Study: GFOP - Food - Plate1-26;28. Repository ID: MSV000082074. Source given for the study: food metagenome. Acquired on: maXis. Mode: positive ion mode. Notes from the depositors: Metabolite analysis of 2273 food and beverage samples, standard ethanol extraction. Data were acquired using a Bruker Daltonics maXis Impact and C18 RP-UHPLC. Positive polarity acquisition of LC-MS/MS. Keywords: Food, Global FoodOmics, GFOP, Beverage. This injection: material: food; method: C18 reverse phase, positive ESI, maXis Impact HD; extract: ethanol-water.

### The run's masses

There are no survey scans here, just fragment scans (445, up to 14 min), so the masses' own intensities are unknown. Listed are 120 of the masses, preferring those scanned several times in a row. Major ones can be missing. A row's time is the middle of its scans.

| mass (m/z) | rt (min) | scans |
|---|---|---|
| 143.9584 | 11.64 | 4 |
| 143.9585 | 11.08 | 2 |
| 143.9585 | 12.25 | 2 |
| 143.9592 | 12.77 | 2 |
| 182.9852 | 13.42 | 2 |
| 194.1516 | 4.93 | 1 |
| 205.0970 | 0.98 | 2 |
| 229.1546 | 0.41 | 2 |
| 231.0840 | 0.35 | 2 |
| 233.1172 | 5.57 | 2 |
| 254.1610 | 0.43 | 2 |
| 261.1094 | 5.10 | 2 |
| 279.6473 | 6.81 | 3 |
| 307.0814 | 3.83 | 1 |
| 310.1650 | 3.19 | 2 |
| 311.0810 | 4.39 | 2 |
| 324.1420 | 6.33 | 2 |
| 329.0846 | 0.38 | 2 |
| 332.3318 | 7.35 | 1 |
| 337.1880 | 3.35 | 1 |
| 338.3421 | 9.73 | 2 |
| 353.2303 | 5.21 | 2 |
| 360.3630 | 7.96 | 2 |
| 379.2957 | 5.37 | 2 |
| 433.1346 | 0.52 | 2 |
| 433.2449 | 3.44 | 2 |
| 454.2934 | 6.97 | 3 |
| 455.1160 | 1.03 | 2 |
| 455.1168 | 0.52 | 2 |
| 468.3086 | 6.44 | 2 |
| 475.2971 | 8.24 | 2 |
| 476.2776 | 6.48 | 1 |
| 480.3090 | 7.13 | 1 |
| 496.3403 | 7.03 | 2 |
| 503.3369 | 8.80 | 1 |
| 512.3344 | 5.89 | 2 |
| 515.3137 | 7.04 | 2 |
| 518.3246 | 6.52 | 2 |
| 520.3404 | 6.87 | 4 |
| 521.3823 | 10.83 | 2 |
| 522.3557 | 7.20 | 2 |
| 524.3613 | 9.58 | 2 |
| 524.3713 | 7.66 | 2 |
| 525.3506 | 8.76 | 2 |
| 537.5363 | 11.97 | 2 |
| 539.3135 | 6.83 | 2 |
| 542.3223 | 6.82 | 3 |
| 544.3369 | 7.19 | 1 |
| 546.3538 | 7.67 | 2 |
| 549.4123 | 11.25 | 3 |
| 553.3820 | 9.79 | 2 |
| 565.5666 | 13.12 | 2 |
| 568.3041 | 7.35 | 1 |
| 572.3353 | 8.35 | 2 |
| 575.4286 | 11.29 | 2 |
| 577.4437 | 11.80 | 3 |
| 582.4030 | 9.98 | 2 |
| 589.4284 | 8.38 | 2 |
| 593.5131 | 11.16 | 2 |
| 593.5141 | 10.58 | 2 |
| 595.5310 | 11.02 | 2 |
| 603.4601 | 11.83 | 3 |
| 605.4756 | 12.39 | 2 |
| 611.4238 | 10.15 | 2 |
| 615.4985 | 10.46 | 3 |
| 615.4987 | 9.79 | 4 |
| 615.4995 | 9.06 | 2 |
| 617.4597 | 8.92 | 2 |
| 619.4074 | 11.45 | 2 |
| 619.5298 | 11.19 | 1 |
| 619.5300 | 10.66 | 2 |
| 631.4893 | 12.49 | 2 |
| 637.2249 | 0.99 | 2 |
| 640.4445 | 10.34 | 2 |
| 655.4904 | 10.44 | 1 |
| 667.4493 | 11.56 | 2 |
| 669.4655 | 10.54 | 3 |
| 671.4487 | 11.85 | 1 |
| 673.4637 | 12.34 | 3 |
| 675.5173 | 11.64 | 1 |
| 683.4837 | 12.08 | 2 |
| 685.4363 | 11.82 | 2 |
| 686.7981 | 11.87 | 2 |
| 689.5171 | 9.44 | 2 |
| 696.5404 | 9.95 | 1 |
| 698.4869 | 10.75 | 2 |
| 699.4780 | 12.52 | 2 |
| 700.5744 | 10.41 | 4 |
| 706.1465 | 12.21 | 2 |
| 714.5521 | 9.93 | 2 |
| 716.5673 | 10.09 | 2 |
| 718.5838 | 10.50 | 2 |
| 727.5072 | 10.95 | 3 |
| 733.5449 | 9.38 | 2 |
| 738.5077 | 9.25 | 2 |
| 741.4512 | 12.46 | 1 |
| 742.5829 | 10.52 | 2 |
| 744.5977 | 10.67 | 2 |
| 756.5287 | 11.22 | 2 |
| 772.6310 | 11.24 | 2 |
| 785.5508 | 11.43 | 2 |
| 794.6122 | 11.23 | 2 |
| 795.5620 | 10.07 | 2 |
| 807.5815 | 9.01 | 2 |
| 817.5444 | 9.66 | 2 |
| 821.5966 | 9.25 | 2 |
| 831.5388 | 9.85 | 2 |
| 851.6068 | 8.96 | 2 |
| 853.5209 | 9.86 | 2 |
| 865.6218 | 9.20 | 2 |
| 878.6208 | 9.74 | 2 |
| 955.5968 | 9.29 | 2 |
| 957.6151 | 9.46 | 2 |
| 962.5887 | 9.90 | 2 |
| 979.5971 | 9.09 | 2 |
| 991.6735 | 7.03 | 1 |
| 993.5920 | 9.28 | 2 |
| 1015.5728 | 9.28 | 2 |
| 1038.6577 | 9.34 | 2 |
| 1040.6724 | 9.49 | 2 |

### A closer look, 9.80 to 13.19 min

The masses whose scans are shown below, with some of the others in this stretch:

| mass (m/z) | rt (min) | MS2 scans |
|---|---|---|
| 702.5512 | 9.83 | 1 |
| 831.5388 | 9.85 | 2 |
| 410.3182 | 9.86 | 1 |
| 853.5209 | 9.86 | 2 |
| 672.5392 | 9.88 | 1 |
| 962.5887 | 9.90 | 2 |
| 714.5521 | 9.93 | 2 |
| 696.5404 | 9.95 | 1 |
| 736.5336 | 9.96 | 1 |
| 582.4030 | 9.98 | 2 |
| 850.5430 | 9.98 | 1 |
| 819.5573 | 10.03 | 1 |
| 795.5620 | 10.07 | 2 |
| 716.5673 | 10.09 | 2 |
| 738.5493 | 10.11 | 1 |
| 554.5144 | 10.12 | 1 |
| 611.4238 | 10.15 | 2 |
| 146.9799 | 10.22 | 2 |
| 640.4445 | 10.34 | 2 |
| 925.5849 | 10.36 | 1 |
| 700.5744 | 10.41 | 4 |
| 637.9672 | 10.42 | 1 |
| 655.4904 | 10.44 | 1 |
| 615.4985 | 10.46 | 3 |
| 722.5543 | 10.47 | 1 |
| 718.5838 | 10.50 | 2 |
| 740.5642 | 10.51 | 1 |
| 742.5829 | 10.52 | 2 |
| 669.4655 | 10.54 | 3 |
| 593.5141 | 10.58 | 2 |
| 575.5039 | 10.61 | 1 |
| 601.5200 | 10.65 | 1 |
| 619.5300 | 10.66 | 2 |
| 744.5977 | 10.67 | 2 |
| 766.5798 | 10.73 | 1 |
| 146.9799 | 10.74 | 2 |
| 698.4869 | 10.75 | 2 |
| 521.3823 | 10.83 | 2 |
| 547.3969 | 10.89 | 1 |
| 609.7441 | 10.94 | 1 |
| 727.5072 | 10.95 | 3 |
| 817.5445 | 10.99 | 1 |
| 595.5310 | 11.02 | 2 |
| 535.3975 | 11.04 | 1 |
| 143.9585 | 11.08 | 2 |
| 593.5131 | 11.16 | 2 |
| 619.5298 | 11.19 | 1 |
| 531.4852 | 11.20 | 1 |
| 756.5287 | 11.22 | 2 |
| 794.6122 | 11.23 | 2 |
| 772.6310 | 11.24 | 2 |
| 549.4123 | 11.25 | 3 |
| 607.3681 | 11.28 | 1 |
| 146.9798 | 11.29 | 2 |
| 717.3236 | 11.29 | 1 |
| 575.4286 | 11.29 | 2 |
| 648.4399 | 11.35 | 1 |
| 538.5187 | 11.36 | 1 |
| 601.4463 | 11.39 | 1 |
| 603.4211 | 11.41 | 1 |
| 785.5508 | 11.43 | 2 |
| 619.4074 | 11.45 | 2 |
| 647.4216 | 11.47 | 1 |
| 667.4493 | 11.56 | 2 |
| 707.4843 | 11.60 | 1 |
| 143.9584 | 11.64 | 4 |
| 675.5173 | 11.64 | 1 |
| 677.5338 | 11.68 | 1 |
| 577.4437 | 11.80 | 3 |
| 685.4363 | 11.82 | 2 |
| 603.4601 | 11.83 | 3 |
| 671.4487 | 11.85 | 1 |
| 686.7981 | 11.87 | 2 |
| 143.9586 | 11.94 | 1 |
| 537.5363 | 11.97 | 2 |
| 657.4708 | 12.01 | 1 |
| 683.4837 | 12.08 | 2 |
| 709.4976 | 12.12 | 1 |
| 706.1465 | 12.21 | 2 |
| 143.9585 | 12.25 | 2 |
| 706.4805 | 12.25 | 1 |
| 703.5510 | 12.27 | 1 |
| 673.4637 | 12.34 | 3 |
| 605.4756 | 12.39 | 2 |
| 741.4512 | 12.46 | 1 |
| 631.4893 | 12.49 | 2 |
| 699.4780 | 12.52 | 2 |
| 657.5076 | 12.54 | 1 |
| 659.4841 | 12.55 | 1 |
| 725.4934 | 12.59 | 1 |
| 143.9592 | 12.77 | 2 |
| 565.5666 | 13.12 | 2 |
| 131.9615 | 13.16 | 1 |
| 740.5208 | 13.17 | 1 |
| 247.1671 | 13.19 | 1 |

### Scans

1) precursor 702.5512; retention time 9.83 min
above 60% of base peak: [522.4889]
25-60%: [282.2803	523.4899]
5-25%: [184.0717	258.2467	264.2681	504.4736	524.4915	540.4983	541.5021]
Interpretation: A weak lead: HexCer 33:1;O3, C39H75NO9, [M+H]+.
Fragment ions: 540.4983 C33H66NO4+ (loss of C6H10O5); 522.4889 C33H64NO3+ (loss of C6H12O6); 282.2803 C18H36NO+; 264.2681 C18H34N+

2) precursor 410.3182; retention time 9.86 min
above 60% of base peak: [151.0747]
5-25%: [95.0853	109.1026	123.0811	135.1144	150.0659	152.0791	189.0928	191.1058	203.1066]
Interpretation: Fragments with one fitting formula: 95.0853 C7H11+. Formula: undetermined. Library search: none.

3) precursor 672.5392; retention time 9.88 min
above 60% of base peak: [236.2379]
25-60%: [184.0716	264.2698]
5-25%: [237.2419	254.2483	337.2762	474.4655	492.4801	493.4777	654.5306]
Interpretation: Fragments are those of a hexosylceramide. Mass fits HexCer 32:1;O2, C38H73NO8, as [M+H]+.
Fragment ions: 654.5306 C38H72NO7+ (loss of H2O); 493.4777 C36H61+; 474.4655 C32H60NO+ (loss of C6H14O7); 337.2762 C24H35N+•; 254.2483 C16H32NO+; 236.2379 C16H30N+

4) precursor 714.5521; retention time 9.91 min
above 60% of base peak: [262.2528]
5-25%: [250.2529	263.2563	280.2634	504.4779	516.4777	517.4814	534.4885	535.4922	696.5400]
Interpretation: A weak lead: HexCer 34:2;O3, C40H75NO9, [M+H]+.
Fragment ions: 696.5400 C40H74NO8+ (loss of H2O); 534.4885 C34H64NO3+ (loss of C6H12O6); 516.4777 C34H62NO2+ (loss of C6H14O7); 504.4779 C33H62NO2+; 280.2634 C18H34NO+; 262.2528 C18H32N+; 250.2529 C17H32N+

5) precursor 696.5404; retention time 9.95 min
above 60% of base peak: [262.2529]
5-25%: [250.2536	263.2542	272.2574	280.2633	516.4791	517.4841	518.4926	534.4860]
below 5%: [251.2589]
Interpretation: Comes out with scan 4, and together they fit one molecule, C40H75NO9, as [M+H]+ there and [M+H-H2O]+ here. So this ion is probably C40H74NO8+.
Fragment ions: 518.4926 C34H64NO2+ (loss of C6H10O6); 516.4791 C34H62NO2+ (loss of C6H12O6); 280.2633 C18H34NO+; 262.2529 C18H32N+; 250.2536 C17H32N+

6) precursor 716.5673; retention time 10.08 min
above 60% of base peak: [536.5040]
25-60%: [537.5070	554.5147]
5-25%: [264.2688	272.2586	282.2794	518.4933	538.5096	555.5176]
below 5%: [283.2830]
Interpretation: Likely formula C40H77NO9 ([M+H]+, ion C40H78NO9+). Class: Sphingolipids.
Fragment ions: 554.5147 C34H68NO4+ (loss of C6H10O5); 536.5040 C34H66NO3+ (loss of C6H12O6); 518.4933 C34H64NO2+ (loss of C6H14O7); 282.2794 C18H36NO+; 272.2586 C16H34NO2+; 264.2688 C18H34N+

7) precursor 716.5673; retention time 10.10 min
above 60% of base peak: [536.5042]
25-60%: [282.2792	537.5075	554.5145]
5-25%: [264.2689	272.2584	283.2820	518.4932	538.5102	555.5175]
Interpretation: Likely formula C40H77NO9 ([M+H]+, ion C40H78NO9+). Class: Sphingolipids.
Fragment ions: 554.5145 C34H68NO4+ (loss of C6H10O5); 536.5042 C34H66NO3+ (loss of C6H12O6); 518.4932 C34H64NO2+ (loss of C6H14O7); 282.2792 C18H36NO+; 272.2584 C16H34NO2+; 264.2689 C18H34N+

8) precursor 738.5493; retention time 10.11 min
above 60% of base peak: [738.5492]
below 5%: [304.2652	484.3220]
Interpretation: Comes out with scan 6, and the two masses fit one molecule, C40H77NO9, as [M+H]+ there and [M+Na]+ here. That would make the ion C40H77NNaO9+.

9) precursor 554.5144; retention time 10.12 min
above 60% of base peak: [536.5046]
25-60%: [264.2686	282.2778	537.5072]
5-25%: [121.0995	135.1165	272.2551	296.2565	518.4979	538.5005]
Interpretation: Losses from the precursor: H2O to 536.5046. Fragments with one fitting formula: 135.1165 C10H15+. Formula: undetermined. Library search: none.

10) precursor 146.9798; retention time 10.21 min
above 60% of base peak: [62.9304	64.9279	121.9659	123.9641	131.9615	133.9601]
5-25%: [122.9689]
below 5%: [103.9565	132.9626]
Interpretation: Likely inorganic or metal-containing ion.

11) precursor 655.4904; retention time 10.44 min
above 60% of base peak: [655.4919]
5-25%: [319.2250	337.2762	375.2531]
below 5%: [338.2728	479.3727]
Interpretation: Tentative composition C39H68NaO6+.
Fragment ions: 655.4919 C39H68NaO6+ precursor; 479.3727 C29H51O5+ (loss of C10H17NaO); 375.2531 C23H35O4+; 319.2250 C18H32NaO3+

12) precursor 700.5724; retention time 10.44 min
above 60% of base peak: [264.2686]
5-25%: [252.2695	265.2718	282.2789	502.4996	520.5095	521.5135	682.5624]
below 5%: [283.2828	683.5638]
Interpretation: HexCer 18:1;O2/16:0, C40H77NO8, [M+H]+; hexosylceramide by its class-specific fragments. Double-bond positions are not determined.
Fragment ions: 682.5624 C40H76NO7+ (loss of H2O); 520.5095 C34H66NO2+ (loss of C6H12O6); 502.4996 C34H64NO+ (loss of C6H14O7); 282.2789 C18H36NO+; 264.2686 C18H34N+; 252.2695 C17H34N+

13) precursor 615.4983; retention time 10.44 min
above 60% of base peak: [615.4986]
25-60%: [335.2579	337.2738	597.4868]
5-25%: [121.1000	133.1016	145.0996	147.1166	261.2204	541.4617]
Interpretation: Tentative composition C39H67O5+.
Fragment ions: 615.4986 C39H67O5+ precursor; 597.4868 C39H65O4+ (loss of H2O); 541.4617 C36H61O3+ (loss of C3H6O2); 337.2738 C21H37O3+; 335.2579 C21H35O3+; 261.2204 C18H29O+; 147.1166 C11H15+; 133.1016 C10H13+

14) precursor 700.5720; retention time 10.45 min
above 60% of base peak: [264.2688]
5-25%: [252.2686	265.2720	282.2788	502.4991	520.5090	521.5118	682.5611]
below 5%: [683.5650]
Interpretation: hexosylceramide; HexCer 18:1;O2/16:0; C40H77NO8; [M+H]+.
Fragment ions: 682.5611 C40H76NO7+ (loss of H2O); 520.5090 C34H66NO2+ (loss of C6H12O6); 502.4991 C34H64NO+ (loss of C6H14O7); 282.2788 C18H36NO+; 264.2688 C18H34N+; 252.2686 C17H34N+

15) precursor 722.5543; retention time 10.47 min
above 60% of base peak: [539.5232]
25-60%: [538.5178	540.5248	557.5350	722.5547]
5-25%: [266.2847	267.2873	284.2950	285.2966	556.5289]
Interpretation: Appears at about the same time as scan 12, and the two masses fit one molecule, C40H77NO8, as [M+H]+ there and [M+Na]+ here. The ion is then C40H77NNaO8+.

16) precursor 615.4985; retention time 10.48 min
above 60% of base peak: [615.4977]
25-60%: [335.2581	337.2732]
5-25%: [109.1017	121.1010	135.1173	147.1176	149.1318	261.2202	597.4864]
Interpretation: Tentative composition C39H67O5+.
Fragment ions: 615.4977 C39H67O5+ precursor; 597.4864 C39H65O4+ (loss of H2O); 337.2732 C21H37O3+; 335.2581 C21H35O3+; 149.1318 C11H17+; 147.1176 C11H15+; 135.1173 C10H15+; 121.1010 C9H13+; 109.1017 C8H13+

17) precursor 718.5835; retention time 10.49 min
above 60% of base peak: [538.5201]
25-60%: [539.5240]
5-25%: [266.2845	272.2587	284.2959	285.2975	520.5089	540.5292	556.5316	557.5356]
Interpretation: Probably HexCer 34:0;O3, C40H79NO9, as [M+H]+.
Fragment ions: 556.5316 C34H70NO4+ (loss of C6H10O5); 538.5201 C34H68NO3+ (loss of C6H12O6); 520.5089 C34H66NO2+ (loss of C6H14O7); 284.2959 C18H38NO+; 272.2587 C16H34NO2+; 266.2845 C18H36N+

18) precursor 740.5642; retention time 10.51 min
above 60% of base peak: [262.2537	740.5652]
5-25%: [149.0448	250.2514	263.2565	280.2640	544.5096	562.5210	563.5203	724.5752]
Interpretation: Elutes with scan 17, and the two masses fit one molecule, C40H79NO9, as [M+H]+ there and [M+Na]+ here. The ion is then C40H79NNaO9+.
Fragment ions: 740.5652 C40H79NNaO9+ precursor; 562.5210 C36H68NO3+; 280.2640 C18H34NO+; 262.2537 C18H32N+; 250.2514 C15H33NNa+; 149.0448 C5H9O5+

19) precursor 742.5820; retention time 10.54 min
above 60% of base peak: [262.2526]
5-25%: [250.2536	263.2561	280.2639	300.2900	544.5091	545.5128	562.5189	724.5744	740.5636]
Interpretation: Likely formula C42H79NO9 ([M+H]+, ion C42H80NO9+). Class: Sphingolipids.
Fragment ions: 724.5744 C42H78NO8+ (loss of H2O); 562.5189 C36H68NO3+ (loss of C6H12O6); 544.5091 C36H66NO2+ (loss of C6H14O7); 300.2900 C18H38NO2+; 280.2639 C18H34NO+; 262.2526 C18H32N+; 250.2536 C17H32N+

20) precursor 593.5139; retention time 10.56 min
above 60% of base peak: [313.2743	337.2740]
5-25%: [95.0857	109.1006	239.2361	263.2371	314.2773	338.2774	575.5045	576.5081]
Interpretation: Tentative composition C37H69O5+.
Fragment ions: 575.5045 C37H67O4+ (loss of H2O); 337.2740 C21H37O3+; 313.2743 C19H37O3+; 263.2371 C18H31O+; 239.2361 C16H31O+; 109.1006 C8H13+; 95.0857 C7H11+

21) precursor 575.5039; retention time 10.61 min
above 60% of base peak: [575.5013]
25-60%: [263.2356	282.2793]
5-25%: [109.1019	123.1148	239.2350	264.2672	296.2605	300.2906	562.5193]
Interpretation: Tentative composition C37H67O4+.

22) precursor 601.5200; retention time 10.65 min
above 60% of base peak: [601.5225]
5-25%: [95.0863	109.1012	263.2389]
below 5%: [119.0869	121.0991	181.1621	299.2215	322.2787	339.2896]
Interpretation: Tentative composition C39H69O4+.

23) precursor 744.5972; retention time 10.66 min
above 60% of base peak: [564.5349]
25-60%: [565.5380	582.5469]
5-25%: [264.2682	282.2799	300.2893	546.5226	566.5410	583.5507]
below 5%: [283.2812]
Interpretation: [M+H]+ of HexCer 36:1;O3, C42H81NO9.
Fragment ions: 582.5469 C36H72NO4+ (loss of C6H10O5); 564.5349 C36H70NO3+ (loss of C6H12O6); 546.5226 C36H68NO2+ (loss of C6H14O7); 300.2893 C18H38NO2+; 282.2799 C18H36NO+; 264.2682 C18H34N+

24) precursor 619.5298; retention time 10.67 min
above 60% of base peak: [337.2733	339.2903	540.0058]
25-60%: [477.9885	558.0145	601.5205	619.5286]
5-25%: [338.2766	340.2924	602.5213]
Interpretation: Likely formula C39H70O5 ([M+H]+, ion C39H71O5+).

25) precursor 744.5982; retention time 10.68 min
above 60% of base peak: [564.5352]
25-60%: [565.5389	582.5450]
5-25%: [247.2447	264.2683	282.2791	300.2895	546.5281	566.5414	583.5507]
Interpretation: [M+H]+ of HexCer 36:1;O3, C42H81NO9.
Fragment ions: 582.5450 C36H72NO4+ (loss of C6H10O5); 564.5352 C36H70NO3+ (loss of C6H12O6); 300.2895 C18H38NO2+; 282.2791 C18H36NO+; 264.2683 C18H34N+

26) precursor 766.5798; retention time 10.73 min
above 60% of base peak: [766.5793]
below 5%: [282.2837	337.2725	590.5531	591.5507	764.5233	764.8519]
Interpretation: Comes out with scan 23, and the two masses fit one molecule, C42H81NO9, as [M+H]+ there and [M+Na]+ here. That would make the ion C42H81NNaO9+.

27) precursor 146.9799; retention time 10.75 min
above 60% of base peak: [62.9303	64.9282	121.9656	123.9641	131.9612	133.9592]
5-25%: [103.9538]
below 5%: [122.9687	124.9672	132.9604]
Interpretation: Likely inorganic or metal-containing ion.

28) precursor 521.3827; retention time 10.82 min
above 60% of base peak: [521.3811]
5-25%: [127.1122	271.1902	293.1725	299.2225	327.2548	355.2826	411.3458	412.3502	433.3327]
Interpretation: Likely formula C29H54O6 ([M+Na]+, ion C29H54NaO6+). Class: Glycerolipids.
Fragment ions: 521.3811 C29H54NaO6+ precursor; 433.3327 C27H45O4+; 355.2826 C19H40NaO4+ (loss of C10H14O2); 299.2225 C17H31O4+; 293.1725 C15H26NaO4+; 271.1902 C15H27O4+; 127.1122 C8H15O+

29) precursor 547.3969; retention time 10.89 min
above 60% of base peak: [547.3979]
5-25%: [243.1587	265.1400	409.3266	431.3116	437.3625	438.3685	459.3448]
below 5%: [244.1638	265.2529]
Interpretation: Tentative composition C31H56NaO6+.
Fragment ions: 547.3979 C31H56NaO6+ precursor; 459.3448 C27H48NaO4+ (loss of C4H8O2); 437.3625 C27H49O4+ (loss of C4H7NaO2); 265.2529 C18H33O+; 243.1587 C13H23O4+

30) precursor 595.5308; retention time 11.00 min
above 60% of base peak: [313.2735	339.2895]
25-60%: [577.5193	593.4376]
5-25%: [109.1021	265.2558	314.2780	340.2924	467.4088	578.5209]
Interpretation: Losses from the precursor: H2O to 577.5193. Formula: undetermined. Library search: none.

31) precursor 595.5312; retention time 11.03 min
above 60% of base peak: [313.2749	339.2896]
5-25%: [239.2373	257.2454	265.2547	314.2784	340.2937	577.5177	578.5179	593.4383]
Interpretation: Tentative composition C37H71O5+.
Fragment ions: 577.5177 C37H69O4+ (loss of H2O); 339.2896 C21H39O3+; 313.2749 C19H37O3+; 239.2373 C16H31O+

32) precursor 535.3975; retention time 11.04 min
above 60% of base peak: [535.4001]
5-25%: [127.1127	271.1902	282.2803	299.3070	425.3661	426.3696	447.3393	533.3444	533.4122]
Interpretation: Ion formula C30H56NaO6+; adduct and structure open. This scan alone may not settle the call.

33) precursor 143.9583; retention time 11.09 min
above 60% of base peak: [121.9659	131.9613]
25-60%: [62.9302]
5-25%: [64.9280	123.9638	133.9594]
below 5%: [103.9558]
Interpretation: Likely inorganic or metal-containing ion.

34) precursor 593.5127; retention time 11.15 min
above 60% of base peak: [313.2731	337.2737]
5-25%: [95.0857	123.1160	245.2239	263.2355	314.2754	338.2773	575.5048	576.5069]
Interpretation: Formula candidates: C37H69O5+, score 0.82. Assuming C37H69O5+: assigned ions: 575.5048 C37H67O4+, 337.2737 C21H37O3+, 313.2731 C19H37O3+, 123.1160 C9H15+, 95.0857 C7H11+. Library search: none.

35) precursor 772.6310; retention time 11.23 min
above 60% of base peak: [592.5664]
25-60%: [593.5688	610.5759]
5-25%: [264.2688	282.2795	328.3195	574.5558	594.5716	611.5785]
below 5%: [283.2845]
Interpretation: Likely formula C44H85NO9 ([M+H]+, ion C44H86NO9+). Class: Sphingolipids.
Fragment ions: 610.5759 C38H76NO4+ (loss of C6H10O5); 592.5664 C38H74NO3+ (loss of C6H12O6); 574.5558 C38H72NO2+ (loss of C6H14O7); 282.2795 C18H36NO+; 264.2688 C18H34N+

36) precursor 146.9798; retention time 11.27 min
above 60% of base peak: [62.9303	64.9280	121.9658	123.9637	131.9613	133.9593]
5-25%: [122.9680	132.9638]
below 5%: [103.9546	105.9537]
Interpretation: Likely inorganic or metal-containing ion.

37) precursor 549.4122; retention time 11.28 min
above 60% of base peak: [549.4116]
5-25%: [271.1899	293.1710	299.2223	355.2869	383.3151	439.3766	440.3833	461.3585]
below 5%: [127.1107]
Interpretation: Tentative composition C31H58NaO6+.
Fragment ions: 549.4116 C31H58NaO6+ precursor; 439.3766 C25H52NaO4+ (loss of C6H6O2); 383.3151 C23H43O4+ (loss of C8H15NaO2); 299.2223 C17H31O4+; 271.1899 C15H27O4+

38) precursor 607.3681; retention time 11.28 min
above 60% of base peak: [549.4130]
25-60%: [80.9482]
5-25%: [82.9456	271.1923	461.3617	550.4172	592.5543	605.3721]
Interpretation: Tentative composition C36H57KO3P+. This ion alone may not settle the call. Much of the strong signal is not assigned to this ion.

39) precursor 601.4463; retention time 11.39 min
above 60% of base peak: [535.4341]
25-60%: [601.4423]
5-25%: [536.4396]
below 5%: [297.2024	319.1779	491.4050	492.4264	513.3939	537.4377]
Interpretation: Tentative composition C35H62NaO6+.
Fragment ions: 601.4423 C35H62NaO6+ precursor; 513.3939 C33H53O4+

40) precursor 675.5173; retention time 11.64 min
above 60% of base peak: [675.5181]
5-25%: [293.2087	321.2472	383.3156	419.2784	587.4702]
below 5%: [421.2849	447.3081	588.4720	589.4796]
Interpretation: Tentative composition C39H72NaO7+.
Fragment ions: 675.5181 C39H72NaO7+ precursor; 589.4796 C35H66NaO5+ (loss of C4H6O2); 447.3081 C25H44NaO5+; 419.2784 C23H40NaO5+; 383.3156 C23H43O4+; 293.2087 C16H30NaO3+

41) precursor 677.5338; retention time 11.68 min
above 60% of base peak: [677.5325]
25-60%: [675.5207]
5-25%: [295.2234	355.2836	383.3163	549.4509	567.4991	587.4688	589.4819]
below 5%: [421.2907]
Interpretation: Tentative composition C39H74NaO7+.

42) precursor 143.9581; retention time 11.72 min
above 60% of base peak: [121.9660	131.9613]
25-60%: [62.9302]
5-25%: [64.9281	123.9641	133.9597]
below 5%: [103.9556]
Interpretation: Likely inorganic or metal-containing ion.

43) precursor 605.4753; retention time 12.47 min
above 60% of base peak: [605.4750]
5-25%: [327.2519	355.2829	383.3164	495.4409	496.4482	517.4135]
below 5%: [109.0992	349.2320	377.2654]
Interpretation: Tentative composition C35H66NaO6+.
Fragment ions: 605.4750 C35H66NaO6+ precursor; 495.4409 C31H59O4+ (loss of C4H7NaO2); 383.3164 C23H43O4+; 377.2654 C21H38NaO4+; 355.2829 C19H40NaO4+; 327.2519 C17H36NaO4+

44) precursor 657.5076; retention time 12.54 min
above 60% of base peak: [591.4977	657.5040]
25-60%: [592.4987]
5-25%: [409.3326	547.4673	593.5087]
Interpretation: Likely formula C39H70O6 ([M+Na]+, ion C39H70NaO6+). Class: Glycerolipids. This scan alone may not settle the call.
Fragment ions: 657.5040 C39H70NaO6+ precursor; 409.3326 C25H45O4+

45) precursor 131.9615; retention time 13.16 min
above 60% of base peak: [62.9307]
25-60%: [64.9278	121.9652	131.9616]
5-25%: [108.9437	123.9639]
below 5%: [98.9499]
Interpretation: Likely inorganic or metal-containing ion.

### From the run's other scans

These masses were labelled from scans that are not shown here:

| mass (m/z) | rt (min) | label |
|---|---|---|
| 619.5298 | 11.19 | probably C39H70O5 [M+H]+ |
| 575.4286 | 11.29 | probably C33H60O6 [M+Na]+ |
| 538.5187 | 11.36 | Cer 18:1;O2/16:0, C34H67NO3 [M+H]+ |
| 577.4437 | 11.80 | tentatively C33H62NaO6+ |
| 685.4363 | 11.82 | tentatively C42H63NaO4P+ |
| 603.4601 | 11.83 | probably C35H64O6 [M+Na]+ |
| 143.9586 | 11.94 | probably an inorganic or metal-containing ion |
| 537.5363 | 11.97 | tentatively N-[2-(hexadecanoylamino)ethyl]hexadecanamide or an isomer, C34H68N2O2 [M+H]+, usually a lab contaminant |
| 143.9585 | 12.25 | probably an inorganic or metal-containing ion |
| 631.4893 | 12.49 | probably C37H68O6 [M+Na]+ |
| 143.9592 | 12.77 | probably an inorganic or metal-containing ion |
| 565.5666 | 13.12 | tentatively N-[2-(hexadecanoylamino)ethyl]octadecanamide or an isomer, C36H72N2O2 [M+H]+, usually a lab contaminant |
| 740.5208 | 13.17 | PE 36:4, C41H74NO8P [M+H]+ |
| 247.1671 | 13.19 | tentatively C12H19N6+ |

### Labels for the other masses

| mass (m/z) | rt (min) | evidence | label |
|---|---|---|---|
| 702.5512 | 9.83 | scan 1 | tentatively HexCer 33:1;O3, C39H75NO9 [M+H]+ |
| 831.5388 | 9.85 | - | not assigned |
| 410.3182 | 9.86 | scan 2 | not assigned |
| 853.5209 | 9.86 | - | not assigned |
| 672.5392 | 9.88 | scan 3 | HexCer 32:1;O2, C38H73NO8 [M+H]+ |
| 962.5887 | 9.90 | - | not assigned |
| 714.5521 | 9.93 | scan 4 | tentatively HexCer 34:2;O3, C40H75NO9 [M+H]+ |
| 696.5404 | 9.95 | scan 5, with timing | probably [M+H-H2O]+ of the molecule that gives 714.5521 (tentatively HexCer 34:2;O3) |
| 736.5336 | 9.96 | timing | probably [M+Na]+ of the molecule that gives 714.5521 (tentatively HexCer 34:2;O3) |
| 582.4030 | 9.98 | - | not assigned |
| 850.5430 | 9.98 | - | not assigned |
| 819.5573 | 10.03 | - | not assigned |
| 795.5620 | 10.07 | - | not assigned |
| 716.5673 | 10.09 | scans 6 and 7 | probably C40H77NO9 [M+H]+ |
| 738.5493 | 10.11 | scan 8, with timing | probably [M+Na]+ of the molecule that gives 716.5673 (C40H77NO9) |
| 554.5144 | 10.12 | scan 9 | not assigned |
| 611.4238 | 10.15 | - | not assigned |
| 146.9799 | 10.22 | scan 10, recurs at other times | probably an inorganic or metal-containing ion (perhaps background, or a peak's tail) |
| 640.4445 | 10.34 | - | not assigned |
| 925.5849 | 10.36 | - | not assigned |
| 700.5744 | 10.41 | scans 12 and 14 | HexCer 18:1;O2/16:0, C40H77NO8 [M+H]+ |
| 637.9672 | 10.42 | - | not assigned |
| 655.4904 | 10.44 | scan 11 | tentatively C39H68NaO6+ |
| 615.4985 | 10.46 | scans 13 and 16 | tentatively C39H67O5+ |
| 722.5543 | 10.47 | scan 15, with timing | probably [M+Na]+ of the molecule that gives 700.5744 (HexCer 18:1;O2/16:0) |
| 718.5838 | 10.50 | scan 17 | likely HexCer 34:0;O3, C40H79NO9 [M+H]+ |
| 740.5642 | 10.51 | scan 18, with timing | probably [M+Na]+ of the molecule that gives 718.5838 (likely HexCer 34:0;O3) |
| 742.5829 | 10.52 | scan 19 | probably C42H79NO9 [M+H]+ |
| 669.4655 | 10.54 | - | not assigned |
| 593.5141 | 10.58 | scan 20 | tentatively C37H69O5+ |
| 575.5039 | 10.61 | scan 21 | tentatively C37H67O4+ |
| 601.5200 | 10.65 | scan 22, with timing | probably [M+H-H2O]+ of the molecule that gives 619.5300 (C39H70O5) |
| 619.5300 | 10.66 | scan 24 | probably C39H70O5 [M+H]+ |
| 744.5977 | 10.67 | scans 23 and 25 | HexCer 36:1;O3, C42H81NO9 [M+H]+ |
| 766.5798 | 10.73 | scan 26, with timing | probably [M+Na]+ of the molecule that gives 744.5977 (HexCer 36:1;O3) |
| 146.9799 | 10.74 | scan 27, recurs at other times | probably an inorganic or metal-containing ion (perhaps background, or a peak's tail) |
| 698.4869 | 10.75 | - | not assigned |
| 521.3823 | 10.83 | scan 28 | probably C29H54O6 [M+Na]+ |
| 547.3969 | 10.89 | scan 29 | tentatively C31H56NaO6+ |
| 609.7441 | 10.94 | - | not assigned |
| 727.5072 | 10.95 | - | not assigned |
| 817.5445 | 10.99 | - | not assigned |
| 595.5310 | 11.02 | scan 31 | tentatively C37H71O5+ |
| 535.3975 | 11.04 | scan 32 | probably C30H56NaO6+ |
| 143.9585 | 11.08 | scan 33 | probably an inorganic or metal-containing ion |
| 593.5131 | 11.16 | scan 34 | not assigned |
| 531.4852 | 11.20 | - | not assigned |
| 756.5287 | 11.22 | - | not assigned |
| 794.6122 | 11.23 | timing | probably [M+Na]+ of the molecule that gives 772.6310 (C44H85NO9) |
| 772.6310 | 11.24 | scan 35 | probably C44H85NO9 [M+H]+ |
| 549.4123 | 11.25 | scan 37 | tentatively C31H58NaO6+ |
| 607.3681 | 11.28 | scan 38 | tentatively C36H57KO3P+ (the spectrum may be mixed) |
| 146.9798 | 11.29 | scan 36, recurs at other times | probably an inorganic or metal-containing ion (perhaps background, or a peak's tail) |
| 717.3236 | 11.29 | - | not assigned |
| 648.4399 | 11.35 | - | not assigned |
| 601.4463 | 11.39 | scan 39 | tentatively C35H62NaO6+ |
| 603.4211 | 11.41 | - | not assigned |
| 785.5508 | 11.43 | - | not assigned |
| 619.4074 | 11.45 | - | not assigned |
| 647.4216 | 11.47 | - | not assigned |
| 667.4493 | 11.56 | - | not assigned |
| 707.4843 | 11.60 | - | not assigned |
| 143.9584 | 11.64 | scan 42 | probably an inorganic or metal-containing ion |
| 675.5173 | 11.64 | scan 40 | tentatively C39H72NaO7+ |
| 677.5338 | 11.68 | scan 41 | tentatively C39H74NaO7+ |
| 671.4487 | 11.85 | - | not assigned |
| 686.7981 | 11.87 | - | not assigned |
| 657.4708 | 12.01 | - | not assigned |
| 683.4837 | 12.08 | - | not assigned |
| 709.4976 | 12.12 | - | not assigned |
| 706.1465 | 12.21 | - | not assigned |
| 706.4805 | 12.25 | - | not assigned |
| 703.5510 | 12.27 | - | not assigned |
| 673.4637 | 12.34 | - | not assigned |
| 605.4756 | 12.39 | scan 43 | tentatively C35H66NaO6+ |
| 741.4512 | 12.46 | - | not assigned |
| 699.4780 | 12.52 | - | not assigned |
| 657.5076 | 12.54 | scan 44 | probably C39H70O6 [M+Na]+ |
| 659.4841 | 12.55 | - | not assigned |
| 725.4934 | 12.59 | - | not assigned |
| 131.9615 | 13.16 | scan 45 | probably an inorganic or metal-containing ion |

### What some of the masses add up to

- At 9.93 min, 3 masses probably come from one molecule, tentatively HexCer 34:2;O3 (C40H75NO9): 714.5521 [M+H]+, 736.5336 [M+Na]+ and 696.5404 [M+H-H2O]+.
- At 10.09 min, 2 masses probably come from one molecule, C40H77NO9: 716.5673 [M+H]+ and 738.5493 [M+Na]+.
- At 10.41 min, 2 masses probably come from one molecule, HexCer 18:1;O2/16:0 (C40H77NO8): 700.5744 [M+H]+ and 722.5543 [M+Na]+.
- At 10.50 min, 2 masses probably come from one molecule, likely HexCer 34:0;O3 (C40H79NO9): 718.5838 [M+H]+ and 740.5642 [M+Na]+.
- At 10.66 min, 2 masses probably come from one molecule, C39H70O5: 619.5300 [M+H]+ and 601.5200 [M+H-H2O]+.
- At 10.67 min, 2 masses probably come from one molecule, HexCer 36:1;O3 (C42H81NO9): 744.5977 [M+H]+ and 766.5798 [M+Na]+.
- At 11.24 min, 2 masses probably come from one molecule, C44H85NO9: 772.6310 [M+H]+ and 794.6122 [M+Na]+.